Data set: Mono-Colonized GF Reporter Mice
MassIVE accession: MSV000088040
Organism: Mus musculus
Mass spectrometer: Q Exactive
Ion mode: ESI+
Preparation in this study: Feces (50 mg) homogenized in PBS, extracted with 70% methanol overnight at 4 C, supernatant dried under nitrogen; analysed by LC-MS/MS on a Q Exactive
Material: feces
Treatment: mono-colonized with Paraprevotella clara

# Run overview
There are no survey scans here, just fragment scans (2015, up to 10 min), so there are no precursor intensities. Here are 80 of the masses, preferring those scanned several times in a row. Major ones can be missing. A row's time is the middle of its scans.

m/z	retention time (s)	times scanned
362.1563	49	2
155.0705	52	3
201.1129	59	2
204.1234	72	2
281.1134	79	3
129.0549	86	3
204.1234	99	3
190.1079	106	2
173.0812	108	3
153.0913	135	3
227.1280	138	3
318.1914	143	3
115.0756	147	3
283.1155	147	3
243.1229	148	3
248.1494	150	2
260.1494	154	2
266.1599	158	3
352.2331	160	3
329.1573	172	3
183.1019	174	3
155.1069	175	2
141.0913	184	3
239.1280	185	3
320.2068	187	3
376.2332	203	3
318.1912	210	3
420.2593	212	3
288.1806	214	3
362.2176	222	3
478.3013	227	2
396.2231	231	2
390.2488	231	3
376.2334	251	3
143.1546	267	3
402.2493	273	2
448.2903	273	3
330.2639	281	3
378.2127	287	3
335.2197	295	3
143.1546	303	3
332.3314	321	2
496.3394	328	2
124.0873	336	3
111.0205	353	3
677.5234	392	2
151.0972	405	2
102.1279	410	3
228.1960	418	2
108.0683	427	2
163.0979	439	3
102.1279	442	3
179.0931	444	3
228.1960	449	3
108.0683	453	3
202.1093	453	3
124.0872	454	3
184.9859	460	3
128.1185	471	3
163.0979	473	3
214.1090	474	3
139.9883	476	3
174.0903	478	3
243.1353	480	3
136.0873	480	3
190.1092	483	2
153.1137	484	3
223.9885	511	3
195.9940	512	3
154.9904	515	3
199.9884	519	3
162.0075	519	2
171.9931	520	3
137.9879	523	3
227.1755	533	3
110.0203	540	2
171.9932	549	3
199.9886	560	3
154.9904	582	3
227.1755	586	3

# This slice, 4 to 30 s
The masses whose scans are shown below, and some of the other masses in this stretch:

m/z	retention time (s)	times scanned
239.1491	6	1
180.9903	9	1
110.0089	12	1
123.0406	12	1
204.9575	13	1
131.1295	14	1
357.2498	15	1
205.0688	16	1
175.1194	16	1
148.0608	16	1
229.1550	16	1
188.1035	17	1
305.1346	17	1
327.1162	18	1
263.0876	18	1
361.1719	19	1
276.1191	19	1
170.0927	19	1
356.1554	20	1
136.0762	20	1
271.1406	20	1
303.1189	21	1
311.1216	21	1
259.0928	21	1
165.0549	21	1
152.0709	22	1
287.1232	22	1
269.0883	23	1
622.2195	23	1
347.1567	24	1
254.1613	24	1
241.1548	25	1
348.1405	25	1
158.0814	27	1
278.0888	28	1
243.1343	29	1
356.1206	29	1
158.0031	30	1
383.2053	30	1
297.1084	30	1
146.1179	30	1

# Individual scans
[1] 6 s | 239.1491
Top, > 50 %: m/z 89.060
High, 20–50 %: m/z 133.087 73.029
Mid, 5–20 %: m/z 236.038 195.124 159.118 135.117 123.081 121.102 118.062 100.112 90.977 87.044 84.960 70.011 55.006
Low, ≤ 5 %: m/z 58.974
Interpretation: C10H23O6+; most likely C10H22O6 as [M+H]+. No structure assigned. Likely class: Organooxygen compounds.
Peak assignments:
195.124: C8H19O5+ loss of C2H4O
133.087: C6H13O3+ loss of C4H10O3
89.060: C4H9O2+ loss of C6H14O4
87.044: C4H7O2+
73.029: C3H5O2+

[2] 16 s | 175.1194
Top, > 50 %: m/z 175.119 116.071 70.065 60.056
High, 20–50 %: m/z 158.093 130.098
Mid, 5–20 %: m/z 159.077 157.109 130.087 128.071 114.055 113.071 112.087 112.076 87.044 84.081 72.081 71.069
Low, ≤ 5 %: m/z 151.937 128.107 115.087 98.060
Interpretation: [M+H]+, C6H14N4O2, N=C(N)NCCCC(N)C(=O)O, Arginine [level 2] Stereochemistry is not determined. Class: Organic acids and derivatives > Carboxylic acids and derivatives.
Peak assignments:
175.119: C6H15N4O2+ (precursor)
158.093: C6H12N3O2+ loss of NH3
157.109: C6H13N4O+ loss of H2O
130.098: C5H12N3O+ loss of CH3NO
116.071: C5H10NO2+ loss of CH5N3
115.087: C5H11N2O+ loss of CH4N2O
113.071: C5H9N2O+ loss of CH6N2O
112.087: C5H10N3+ loss of CH5NO2
98.060: C5H8NO+ loss of CH7N3O
72.081: C4H10N+ loss of C2H5N3O2
70.065: C4H8N+ loss of C2H7N3O2

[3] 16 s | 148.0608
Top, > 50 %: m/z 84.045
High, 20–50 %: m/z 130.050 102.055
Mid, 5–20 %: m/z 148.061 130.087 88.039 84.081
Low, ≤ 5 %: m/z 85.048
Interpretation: C5H9NO4, seen as [M+H]+. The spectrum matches glutamic acid, NC(CCC(=O)O)C(=O)O (MSI level 2). Class: Organic acids and derivatives > Carboxylic acids and derivatives.
Peak assignments:
148.061: C5H10NO4+ (precursor)
130.050: C5H8NO3+ loss of H2O
102.055: C4H8NO2+ loss of CH2O2
84.045: C4H6NO+ loss of CH2O2 + H2O

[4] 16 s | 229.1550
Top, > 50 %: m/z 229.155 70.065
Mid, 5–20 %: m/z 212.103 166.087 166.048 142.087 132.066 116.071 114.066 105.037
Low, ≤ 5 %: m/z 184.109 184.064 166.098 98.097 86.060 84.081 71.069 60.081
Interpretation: Composition C11H21N2O3+; not identified further.
Peak assignments:
229.155: C11H21N2O3+ (precursor)
166.087: C9H12NO2+
142.087: C7H12NO2+ loss of C4H9NO
132.066: C5H10NO3+ loss of C6H11N
116.071: C5H10NO2+ loss of C6H11NO
98.097: C6H12N+ loss of C5H9NO3
86.060: C4H8NO+ loss of C7H13NO2
84.081: C5H10N+ loss of C6H11NO3
70.065: C4H8N+ loss of C7H13NO3
60.081: C3H10N+ loss of C8H11NO3
Candidates for C11H20N2O3 [M]+, with the chance of each:
0.11 Tmap, CC(C(=O)N1CCCC1C(=O)[O-])[N+](C)(C)C
0.89 other

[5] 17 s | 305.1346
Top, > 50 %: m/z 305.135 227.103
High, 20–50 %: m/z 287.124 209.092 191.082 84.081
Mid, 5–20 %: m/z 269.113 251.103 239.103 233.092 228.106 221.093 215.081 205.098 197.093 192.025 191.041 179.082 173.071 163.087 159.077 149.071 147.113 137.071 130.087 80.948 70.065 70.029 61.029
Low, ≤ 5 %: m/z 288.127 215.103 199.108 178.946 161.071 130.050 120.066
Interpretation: Tentatively OCC(O)C(O)Cc1cncc(C(O)C(O)C(O)CO)n1 or a related isomer (C12H20N2O7, [M+H]+). Likely class: Diazines.
Peak assignments:
305.135: C12H21N2O7+ (precursor)
287.124: C12H19N2O6+ loss of H2O
269.113: C12H17N2O5+ loss of 2 H2O
251.103: C12H15N2O4+ loss of 3 H2O
239.103: C11H15N2O4+
233.092: C12H13N2O3+
227.103: C10H15N2O4+ loss of C2H6O3
221.093: C11H13N2O3+
215.103: C9H15N2O4+ loss of C3H6O3
215.081: C12H11N2O2+
209.092: C10H13N2O3+
205.098: C11H13N2O2+
199.108: C9H15N2O3+ loss of C3H6O4
197.093: C9H13N2O3+ loss of C3H8O4
191.082: C10H11N2O2+
179.082: C9H11N2O2+
173.071: C10H9N2O+
163.087: C9H11N2O+
161.071: C9H9N2O+
159.077: C6H11N2O3+ loss of C6H10O4
149.071: C8H9N2O+
147.113: C6H15N2O2+ loss of C6H6O5
137.071: C7H9N2O+ loss of C5H12O6
130.087: C6H12NO2+ loss of C6H9NO5
130.050: C5H8NO3+ loss of C7H13NO4
120.066: C4H10NO3+ loss of C8H11NO4
84.081: C5H10N+
70.065: C4H8N+
70.029: C3H4NO+
61.029: C2H5O2+
Candidates for C12H20N2O7 [M+H]+, with the chance of each:
0.09 OCC(O)C(O)Cc1cncc(C(O)C(O)C(O)CO)n1
0.05 Deoxyfructosazine, OCC(O)C(O)Cc1cnc(C(O)C(O)C(O)CO)cn1
0.86 other

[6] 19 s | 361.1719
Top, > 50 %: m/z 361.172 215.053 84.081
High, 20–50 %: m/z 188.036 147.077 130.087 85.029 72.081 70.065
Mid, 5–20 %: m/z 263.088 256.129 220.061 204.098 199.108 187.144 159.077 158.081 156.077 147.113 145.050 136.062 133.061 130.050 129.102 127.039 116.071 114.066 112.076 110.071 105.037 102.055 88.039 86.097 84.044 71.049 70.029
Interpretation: C14H25N4O7+; most likely C14H24N4O7 as [M+H]+. No structure assigned.
Peak assignments:
361.172: C14H25N4O7+ (precursor)
263.088: C9H15N2O7+ loss of C5H10N2
256.129: C11H18N3O4+ loss of C3H7NO3
220.061: C11H10NO4+
204.098: C7H14N3O4+ loss of C7H11NO3
199.108: C9H15N2O3+ loss of C5H10N2O4
187.144: C9H19N2O2+ loss of C5H6N2O5
159.077: C6H11N2O3+
158.081: C7H12NO3+
156.077: C6H10N3O2+
147.113: C6H15N2O2+
147.077: C5H11N2O3+
145.050: C6H9O4+
133.061: C4H9N2O3+
130.087: C6H12NO2+
130.050: C5H8NO3+
129.102: C6H13N2O+
127.039: C6H7O3+
116.071: C5H10NO2+
114.066: C4H8N3O+
112.076: C6H10NO+
110.071: C5H8N3+
102.055: C4H8NO2+
88.039: C3H6NO2+
86.097: C5H12N+
85.029: C4H5O2+
84.081: C5H10N+
84.044: C4H6NO+
72.081: C4H10N+
71.049: C4H7O+
70.065: C4H8N+
70.029: C3H4NO+

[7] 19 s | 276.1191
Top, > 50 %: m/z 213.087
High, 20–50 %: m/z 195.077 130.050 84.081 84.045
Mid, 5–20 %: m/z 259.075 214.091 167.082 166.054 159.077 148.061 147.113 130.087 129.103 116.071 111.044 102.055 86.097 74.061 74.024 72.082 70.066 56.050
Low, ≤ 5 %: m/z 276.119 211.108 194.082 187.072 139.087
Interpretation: C10H18N3O6+; most likely C10H17N3O6 as [M+H]+. No structure assigned.
Peak assignments:
276.119: C10H18N3O6+ (precursor)
213.087: C9H13N2O4+ loss of CH5NO2
195.077: C9H11N2O3+
187.072: C7H11N2O4+ loss of C3H7NO2
167.082: C8H11N2O2+ loss of C2H7NO4
159.077: C6H11N2O3+ loss of C4H7NO3
148.061: C5H10NO4+ loss of C5H8N2O2
147.113: C6H15N2O2+ loss of C4H3NO4
139.087: C7H11N2O+ loss of C3H7NO5
130.087: C6H12NO2+ loss of C4H6N2O4
130.050: C5H8NO3+ loss of C5H10N2O3
129.103: C6H13N2O+ loss of C4H5NO5
116.071: C5H10NO2+ loss of C5H8N2O4
111.044: C6H7O2+ loss of C4H11N3O4
102.055: C4H8NO2+ loss of C6H10N2O4
86.097: C5H12N+ loss of C5H6N2O6
84.081: C5H10N+ loss of C5H8N2O6
84.045: C4H6NO+ loss of C6H12N2O5
74.061: C3H8NO+
74.024: C2H4NO2+
72.082: C4H10N+
70.066: C4H8N+
56.050: C3H6N+

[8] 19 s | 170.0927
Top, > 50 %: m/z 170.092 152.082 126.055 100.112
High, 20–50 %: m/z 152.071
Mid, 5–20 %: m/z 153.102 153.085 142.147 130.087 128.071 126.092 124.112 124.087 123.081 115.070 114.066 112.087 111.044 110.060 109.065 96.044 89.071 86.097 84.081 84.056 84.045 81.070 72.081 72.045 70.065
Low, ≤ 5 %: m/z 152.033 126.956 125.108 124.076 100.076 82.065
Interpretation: C7H12N3O2+; most likely C7H11N3O2 as [M+H]+. No structure assigned.
Peak assignments:
170.092: C7H12N3O2+ (precursor)
152.082: C7H10N3O+ loss of H2O
130.087: C6H12NO2+ loss of CN2
128.071: C6H10NO2+ loss of CH2N2
126.055: C6H8NO2+ loss of CH4N2
124.087: C6H10N3+ loss of CH2O2
114.066: C4H8N3O+ loss of C3H4O
112.087: C5H10N3+ loss of C2H2O2
111.044: C6H7O2+ loss of CH5N3
110.060: C6H8NO+ loss of CH4N2O
100.076: C5H10NO+ loss of C2H2N2O
96.044: C5H6NO+ loss of C2H6N2O
89.071: C3H9N2O+ loss of C4H3NO
86.097: C5H12N+ loss of C2N2O2
84.081: C5H10N+ loss of C2H2N2O2
84.056: C3H6N3+ loss of C4H6O2
84.045: C4H6NO+ loss of C3H6N2O
82.065: C5H8N+ loss of C2H4N2O2
81.070: C6H9+ loss of CH3N3O2
72.081: C4H10N+ loss of C3H2N2O2
72.045: C3H6NO+ loss of C4H6N2O
70.065: C4H8N+ loss of C3H4N2O2

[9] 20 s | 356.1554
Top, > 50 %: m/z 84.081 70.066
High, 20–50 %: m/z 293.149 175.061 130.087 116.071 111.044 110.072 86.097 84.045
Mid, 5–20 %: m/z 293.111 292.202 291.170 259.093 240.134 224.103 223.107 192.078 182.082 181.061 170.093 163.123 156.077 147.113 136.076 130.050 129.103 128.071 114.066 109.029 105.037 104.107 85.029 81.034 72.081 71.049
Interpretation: Fragments with one fitting formula: 170.093 C7H12N3O2+, 163.123 C10H15N2+, 156.077 C6H10N3O2+, 147.113 C6H15N2O2+, 136.076 C8H10NO+, 130.087 C6H12NO2+, 130.050 C5H8NO3+, 129.103 C6H13N2O+, 128.071 C6H10NO2+, 116.071 C5H10NO2+, 114.066 C4H8N3O+, 111.044 C6H7O2+, 110.072 C5H8N3+, 109.029 C6H5O2+, 104.107 C5H14NO+, 86.097 C5H12N+, 85.029 C4H5O2+, 84.081 C5H10N+, 84.045 C4H6NO+, 81.034 C5H5O+, 72.081 C4H10N+, 71.049 C4H7O+, 70.066 C4H8N+. Possible markers: 110.072 (histidine immonium), 84.081 (lysine or pipecolate immonium), 84.045 (glutamate or glutamine fragment). Formula: undetermined. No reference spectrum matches.

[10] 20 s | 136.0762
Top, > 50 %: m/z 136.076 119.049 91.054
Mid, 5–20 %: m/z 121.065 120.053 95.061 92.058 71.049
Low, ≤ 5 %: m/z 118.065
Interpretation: Composition C8H10NO+; not identified further. Possibly formed in the source.
Peak assignments:
136.076: C8H10NO+ (precursor)
119.049: C8H7O+ loss of NH3
118.065: C8H8N+ loss of H2O
91.054: C7H7+ loss of CH3NO
71.049: C4H7O+ loss of C4H3N

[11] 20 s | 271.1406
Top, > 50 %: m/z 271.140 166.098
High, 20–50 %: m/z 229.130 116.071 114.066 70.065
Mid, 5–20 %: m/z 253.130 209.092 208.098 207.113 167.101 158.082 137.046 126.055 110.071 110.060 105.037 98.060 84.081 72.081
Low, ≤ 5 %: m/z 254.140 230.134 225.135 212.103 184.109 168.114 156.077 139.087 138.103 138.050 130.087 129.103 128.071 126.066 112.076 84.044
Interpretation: C11H19N4O4+; most likely C11H18N4O4 as [M+H]+. No structure assigned.
Peak assignments:
271.140: C11H19N4O4+ (precursor)
253.130: C11H17N4O3+ loss of H2O
229.130: C9H17N4O3+ loss of C2H2O
225.135: C10H17N4O2+ loss of CH2O2
212.103: C9H14N3O3+ loss of C2H5NO
209.092: C10H13N2O3+ loss of CH6N2O
184.109: C8H14N3O2+ loss of C3H5NO2
168.114: C8H14N3O+ loss of C3H5NO3
166.098: C8H12N3O+ loss of C3H7NO3
158.082: C7H12NO3+ loss of C4H7N3O
156.077: C6H10N3O2+ loss of C5H9NO2
139.087: C7H11N2O+ loss of C4H8N2O3
138.103: C7H12N3+ loss of C4H7NO4
137.046: C5H5N4O+ loss of C6H14O3
130.087: C6H12NO2+ loss of C5H7N3O2
129.103: C6H13N2O+ loss of C5H6N2O3
128.071: C6H10NO2+ loss of C5H9N3O2
126.066: C5H8N3O+ loss of C6H11NO3
126.055: C6H8NO2+ loss of C5H11N3O2
116.071: C5H10NO2+ loss of C6H9N3O2
114.066: C4H8N3O+ loss of C7H11NO3
112.076: C6H10NO+ loss of C5H9N3O3
110.071: C5H8N3+ loss of C6H11NO4
110.060: C6H8NO+ loss of C5H11N3O3
98.060: C5H8NO+ loss of C6H11N3O3
84.081: C5H10N+ loss of C6H9N3O4
84.044: C4H6NO+ loss of C7H13N3O3
72.081: C4H10N+ loss of C7H9N3O4
70.065: C4H8N+
Candidates for C11H18N4O4 [M+H]+, with the chance of each:
0.20 CC(=O)NC(CCCN=C1NC(=O)C(C)N1)C(=O)O (in silico)
0.80 other

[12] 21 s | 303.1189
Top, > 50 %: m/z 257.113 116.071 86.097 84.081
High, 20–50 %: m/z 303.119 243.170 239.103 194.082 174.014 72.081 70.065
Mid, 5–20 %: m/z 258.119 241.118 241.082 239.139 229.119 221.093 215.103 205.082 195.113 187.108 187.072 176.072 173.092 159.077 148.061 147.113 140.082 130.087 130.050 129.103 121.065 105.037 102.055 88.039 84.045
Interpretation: C12H19N2O7+; most likely C12H18N2O7 as [M+H]+. No structure assigned.
Peak assignments:
303.119: C12H19N2O7+ (precursor)
257.113: C11H17N2O5+ loss of CH2O2
241.118: C11H17N2O4+ loss of CH2O3
241.082: C10H13N2O5+ loss of C2H6O2
239.103: C11H15N2O4+ loss of CH2O2 + H2O
229.119: C10H17N2O4+ loss of C2H2O3
221.093: C11H13N2O3+
215.103: C9H15N2O4+ loss of C3H4O3
205.082: C7H13N2O5+ loss of C5H6O2
195.113: C10H15N2O2+ loss of C2H4O5
194.082: C10H12NO3+ loss of C2H7NO4
187.108: C8H15N2O3+ loss of C4H4O4
187.072: C7H11N2O4+ loss of C5H8O3
176.072: C10H10NO2+
173.092: C7H13N2O3+ loss of C5H6O4
159.077: C6H11N2O3+ loss of C6H8O4
148.061: C5H10NO4+ loss of C7H9NO3
147.113: C6H15N2O2+ loss of C6H4O5
130.087: C6H12NO2+ loss of C6H7NO5
130.050: C5H8NO3+ loss of C7H11NO4
129.103: C6H13N2O+ loss of C6H6O6
121.065: C8H9O+ loss of C4H10N2O6
116.071: C5H10NO2+ loss of C7H9NO5
102.055: C4H8NO2+
88.039: C3H6NO2+
86.097: C5H12N+
84.081: C5H10N+
84.045: C4H6NO+
72.081: C4H10N+
70.065: C4H8N+

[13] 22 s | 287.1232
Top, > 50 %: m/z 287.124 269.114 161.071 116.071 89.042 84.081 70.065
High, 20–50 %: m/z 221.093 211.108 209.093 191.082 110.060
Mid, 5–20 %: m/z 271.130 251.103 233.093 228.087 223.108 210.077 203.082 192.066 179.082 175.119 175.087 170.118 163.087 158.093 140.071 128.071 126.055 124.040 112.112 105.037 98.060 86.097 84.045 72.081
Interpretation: Appears at about the same time as scan 5, and the two masses fit one molecule, C12H20N2O7, as [M+H]+ there and [M+H-H2O]+ here. Without that clue: Losses from the precursor: H2O to 269.114, 2 H2O to 251.103, CH2O2 + H2O to 223.108, C8H13NO5 to 84.045. Fragments with one fitting formula: 158.093 C6H12N3O2+, 140.071 C7H10NO2+, 128.071 C6H10NO2+, 126.055 C6H8NO2+, 124.040 C6H6NO2+, 116.071 C5H10NO2+, 112.112 C7H14N+, 110.060 C6H8NO+, 98.060 C5H8NO+, 86.097 C5H12N+, 84.081 C5H10N+, 84.045 C4H6NO+, 72.081 C4H10N+, 70.065 C4H8N+. Possible markers: 86.097 (leucine or isoleucine immonium), 84.081 (lysine or pipecolate immonium), 70.065 (proline immonium). Formula: undetermined. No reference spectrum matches.

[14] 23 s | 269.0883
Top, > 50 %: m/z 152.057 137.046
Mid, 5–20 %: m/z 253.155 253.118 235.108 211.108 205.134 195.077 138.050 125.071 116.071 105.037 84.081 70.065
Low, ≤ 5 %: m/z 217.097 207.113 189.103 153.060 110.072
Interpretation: C10H13N4O5+; most likely C10H12N4O5 as [M+H]+. No structure assigned.
Peak assignments:
195.077: C9H11N2O3+ loss of CH2N2O2
137.046: C5H5N4O+ loss of C5H8O4
125.071: C6H9N2O+ loss of C4H4N2O4
116.071: C5H10NO2+ loss of C5H3N3O3
110.072: C5H8N3+ loss of C5H5NO5
84.081: C5H10N+ loss of C5H3N3O5
70.065: C4H8N+ loss of C6H5N3O5
Candidates for C10H12N4O5 [M+H]+, with the chance of each:
0.10 Inosine, O=c1nc[nH]c2c1ncn2C1OC(CO)C(O)C1O
0.03 Allopurinol riboside, OCC1OC(n2ncc3c(O)ncnc32)C(O)C1O
0.87 other

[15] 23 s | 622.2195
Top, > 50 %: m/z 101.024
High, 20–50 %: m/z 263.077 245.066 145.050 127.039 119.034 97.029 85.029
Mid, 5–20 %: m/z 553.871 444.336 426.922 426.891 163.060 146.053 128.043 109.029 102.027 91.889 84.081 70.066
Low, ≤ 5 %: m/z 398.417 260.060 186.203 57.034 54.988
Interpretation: C22H40NO19+; most likely C22H36O19 as [M+NH4]+. No structure assigned.
Peak assignments:
263.077: C10H15O8+
245.066: C10H13O7+
163.060: C6H11O5+
145.050: C6H9O4+
127.039: C6H7O3+
119.034: C4H7O4+
109.029: C6H5O2+
101.024: C4H5O3+
97.029: C5H5O2+
85.029: C4H5O2+
57.034: C3H5O+

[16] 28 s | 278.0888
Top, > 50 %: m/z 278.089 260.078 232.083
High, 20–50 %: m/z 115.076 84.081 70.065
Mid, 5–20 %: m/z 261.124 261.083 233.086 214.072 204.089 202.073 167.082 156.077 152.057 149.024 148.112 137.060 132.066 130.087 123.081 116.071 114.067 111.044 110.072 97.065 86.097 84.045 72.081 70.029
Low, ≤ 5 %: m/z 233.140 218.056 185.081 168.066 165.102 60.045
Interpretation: Ion C11H12N5O4+; neutral C11H11N5O4, RDBE 9; structure open.
Peak assignments:
278.089: C11H12N5O4+ (precursor)
260.078: C11H10N5O3+ loss of H2O
232.083: C10H10N5O2+ loss of CH2O2
218.056: C10H8N3O3+ loss of CH4N2O
214.072: C10H8N5O+ loss of CH2O2 + H2O
204.089: C9H10N5O+ loss of C2H2O3
202.073: C9H8N5O+ loss of C2H4O3
168.066: C8H10NO3+ loss of C3H2N4O
167.082: C8H11N2O2+ loss of C3HN3O2
152.057: C5H6N5O+ loss of C6H6O3
149.024: C8H5O3+ loss of C3H7N5O
137.060: C8H9O2+ loss of C3H3N5O2
114.067: C4H8N3O+ loss of C7H4N2O3
111.044: C6H7O2+ loss of C5H5N5O2
110.072: C5H8N3+ loss of C6H4N2O4
97.065: C6H9O+ loss of C5H3N5O3
84.045: C4H6NO+ loss of C7H6N4O3
70.065: C4H8N+
70.029: C3H4NO+
60.045: C2H6NO+

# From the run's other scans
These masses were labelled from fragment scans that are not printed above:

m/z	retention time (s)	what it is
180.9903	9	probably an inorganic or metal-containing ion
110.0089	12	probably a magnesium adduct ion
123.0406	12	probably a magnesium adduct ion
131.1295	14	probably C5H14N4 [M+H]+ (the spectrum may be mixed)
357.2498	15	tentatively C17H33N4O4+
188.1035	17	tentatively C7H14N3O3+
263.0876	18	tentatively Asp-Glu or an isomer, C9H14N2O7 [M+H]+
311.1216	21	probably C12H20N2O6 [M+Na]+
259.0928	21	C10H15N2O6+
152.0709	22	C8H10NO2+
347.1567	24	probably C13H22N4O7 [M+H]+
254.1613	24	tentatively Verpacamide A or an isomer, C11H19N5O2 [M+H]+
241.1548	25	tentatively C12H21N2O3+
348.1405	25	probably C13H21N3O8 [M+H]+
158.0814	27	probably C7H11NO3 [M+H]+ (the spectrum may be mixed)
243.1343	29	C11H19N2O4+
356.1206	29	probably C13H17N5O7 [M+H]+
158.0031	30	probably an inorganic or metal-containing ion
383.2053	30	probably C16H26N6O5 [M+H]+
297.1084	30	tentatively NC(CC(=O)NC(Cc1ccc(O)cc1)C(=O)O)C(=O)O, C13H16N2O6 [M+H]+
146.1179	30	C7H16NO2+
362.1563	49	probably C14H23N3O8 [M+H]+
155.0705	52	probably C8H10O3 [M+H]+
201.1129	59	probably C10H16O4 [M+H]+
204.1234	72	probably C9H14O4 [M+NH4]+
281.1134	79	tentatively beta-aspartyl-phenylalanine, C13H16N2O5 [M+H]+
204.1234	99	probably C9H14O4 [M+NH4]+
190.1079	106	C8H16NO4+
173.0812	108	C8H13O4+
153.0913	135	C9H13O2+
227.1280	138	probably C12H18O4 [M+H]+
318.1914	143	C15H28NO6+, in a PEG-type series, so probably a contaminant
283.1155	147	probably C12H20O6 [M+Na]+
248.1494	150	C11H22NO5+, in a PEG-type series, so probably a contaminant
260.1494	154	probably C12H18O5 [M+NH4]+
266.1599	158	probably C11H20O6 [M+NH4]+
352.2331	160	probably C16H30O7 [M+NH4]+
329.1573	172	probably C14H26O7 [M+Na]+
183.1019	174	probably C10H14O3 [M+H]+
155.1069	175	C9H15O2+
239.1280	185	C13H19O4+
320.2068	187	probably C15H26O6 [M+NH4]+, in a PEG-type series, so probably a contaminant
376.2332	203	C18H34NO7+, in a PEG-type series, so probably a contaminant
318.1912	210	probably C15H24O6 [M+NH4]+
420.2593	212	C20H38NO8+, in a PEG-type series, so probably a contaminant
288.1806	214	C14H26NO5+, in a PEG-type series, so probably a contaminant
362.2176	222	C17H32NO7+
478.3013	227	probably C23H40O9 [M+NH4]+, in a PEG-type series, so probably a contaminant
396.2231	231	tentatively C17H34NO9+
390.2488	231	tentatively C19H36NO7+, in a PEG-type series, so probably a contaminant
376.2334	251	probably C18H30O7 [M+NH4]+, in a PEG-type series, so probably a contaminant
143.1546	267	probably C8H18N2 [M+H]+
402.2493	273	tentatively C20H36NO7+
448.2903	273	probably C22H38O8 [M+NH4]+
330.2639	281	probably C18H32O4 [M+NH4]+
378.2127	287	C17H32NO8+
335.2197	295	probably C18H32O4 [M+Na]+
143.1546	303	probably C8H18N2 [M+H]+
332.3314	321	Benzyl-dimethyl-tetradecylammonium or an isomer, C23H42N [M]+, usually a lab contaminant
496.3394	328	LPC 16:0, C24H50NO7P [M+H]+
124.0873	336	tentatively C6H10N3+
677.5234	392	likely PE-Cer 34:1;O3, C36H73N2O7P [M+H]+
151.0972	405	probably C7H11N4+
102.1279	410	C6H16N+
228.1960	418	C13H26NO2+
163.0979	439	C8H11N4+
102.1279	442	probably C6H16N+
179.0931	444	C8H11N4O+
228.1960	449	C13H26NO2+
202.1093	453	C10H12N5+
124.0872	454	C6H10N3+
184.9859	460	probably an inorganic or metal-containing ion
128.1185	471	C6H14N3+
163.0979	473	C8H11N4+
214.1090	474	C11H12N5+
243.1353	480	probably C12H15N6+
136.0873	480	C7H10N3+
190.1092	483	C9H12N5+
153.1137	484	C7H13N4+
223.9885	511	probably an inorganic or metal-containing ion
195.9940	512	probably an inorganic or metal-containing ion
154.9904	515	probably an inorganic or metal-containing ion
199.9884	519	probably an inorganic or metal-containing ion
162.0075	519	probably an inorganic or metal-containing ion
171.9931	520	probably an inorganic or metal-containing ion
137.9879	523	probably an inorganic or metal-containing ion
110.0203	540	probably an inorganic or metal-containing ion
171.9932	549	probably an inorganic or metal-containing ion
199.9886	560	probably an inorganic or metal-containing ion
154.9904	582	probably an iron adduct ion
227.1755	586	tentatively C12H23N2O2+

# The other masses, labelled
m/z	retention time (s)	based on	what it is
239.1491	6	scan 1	probably C10H22O6 [M+H]+
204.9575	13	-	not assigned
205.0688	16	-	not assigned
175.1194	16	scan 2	putatively Arginine, C6H14N4O2 [M+H]+
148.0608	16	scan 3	putatively glutamic acid, C5H9NO4 [M+H]+
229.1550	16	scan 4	C11H21N2O3+
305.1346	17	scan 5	tentatively OCC(O)C(O)Cc1cncc(C(O)C(O)C(O)CO)n1 or an isomer, C12H20N2O7 [M+H]+
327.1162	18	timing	probably [M+Na]+ of the molecule that gives 305.1346 (tentatively OCC(O)C(O)Cc1cncc(C(O)C(O)C(O)CO)n1 or an isomer)
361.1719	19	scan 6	probably C14H24N4O7 [M+H]+
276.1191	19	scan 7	probably C10H17N3O6 [M+H]+
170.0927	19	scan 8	probably C7H11N3O2 [M+H]+
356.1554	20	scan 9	not assigned
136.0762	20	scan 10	C8H10NO+
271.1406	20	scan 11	probably C11H18N4O4 [M+H]+
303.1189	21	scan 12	probably C12H18N2O7 [M+H]+
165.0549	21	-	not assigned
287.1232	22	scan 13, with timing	probably [M+H-H2O]+ of the molecule that gives 305.1346 (tentatively OCC(O)C(O)Cc1cncc(C(O)C(O)C(O)CO)n1 or an isomer)
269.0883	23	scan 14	probably C10H12N4O5 [M+H]+
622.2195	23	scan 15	probably C22H36O19 [M+NH4]+
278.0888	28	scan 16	C11H12N5O4+
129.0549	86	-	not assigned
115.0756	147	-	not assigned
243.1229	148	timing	probably [M+H-H2O]+ of the molecule that gives 283.1155 (C12H20O6)
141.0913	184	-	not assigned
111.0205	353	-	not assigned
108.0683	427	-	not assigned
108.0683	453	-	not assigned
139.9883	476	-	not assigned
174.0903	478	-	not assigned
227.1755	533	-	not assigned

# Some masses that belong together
- At 17 s, 3 masses probably come from one molecule, tentatively OCC(O)C(O)Cc1cncc(C(O)C(O)C(O)CO)n1 or an isomer (C12H20N2O7): 305.1346 [M+H]+, 327.1162 [M+Na]+ and 287.1232 [M+H-H2O]+.
- At 147 s, 2 masses probably come from one molecule, C12H20O6: 283.1155 [M+Na]+ and 243.1229 [M+H-H2O]+.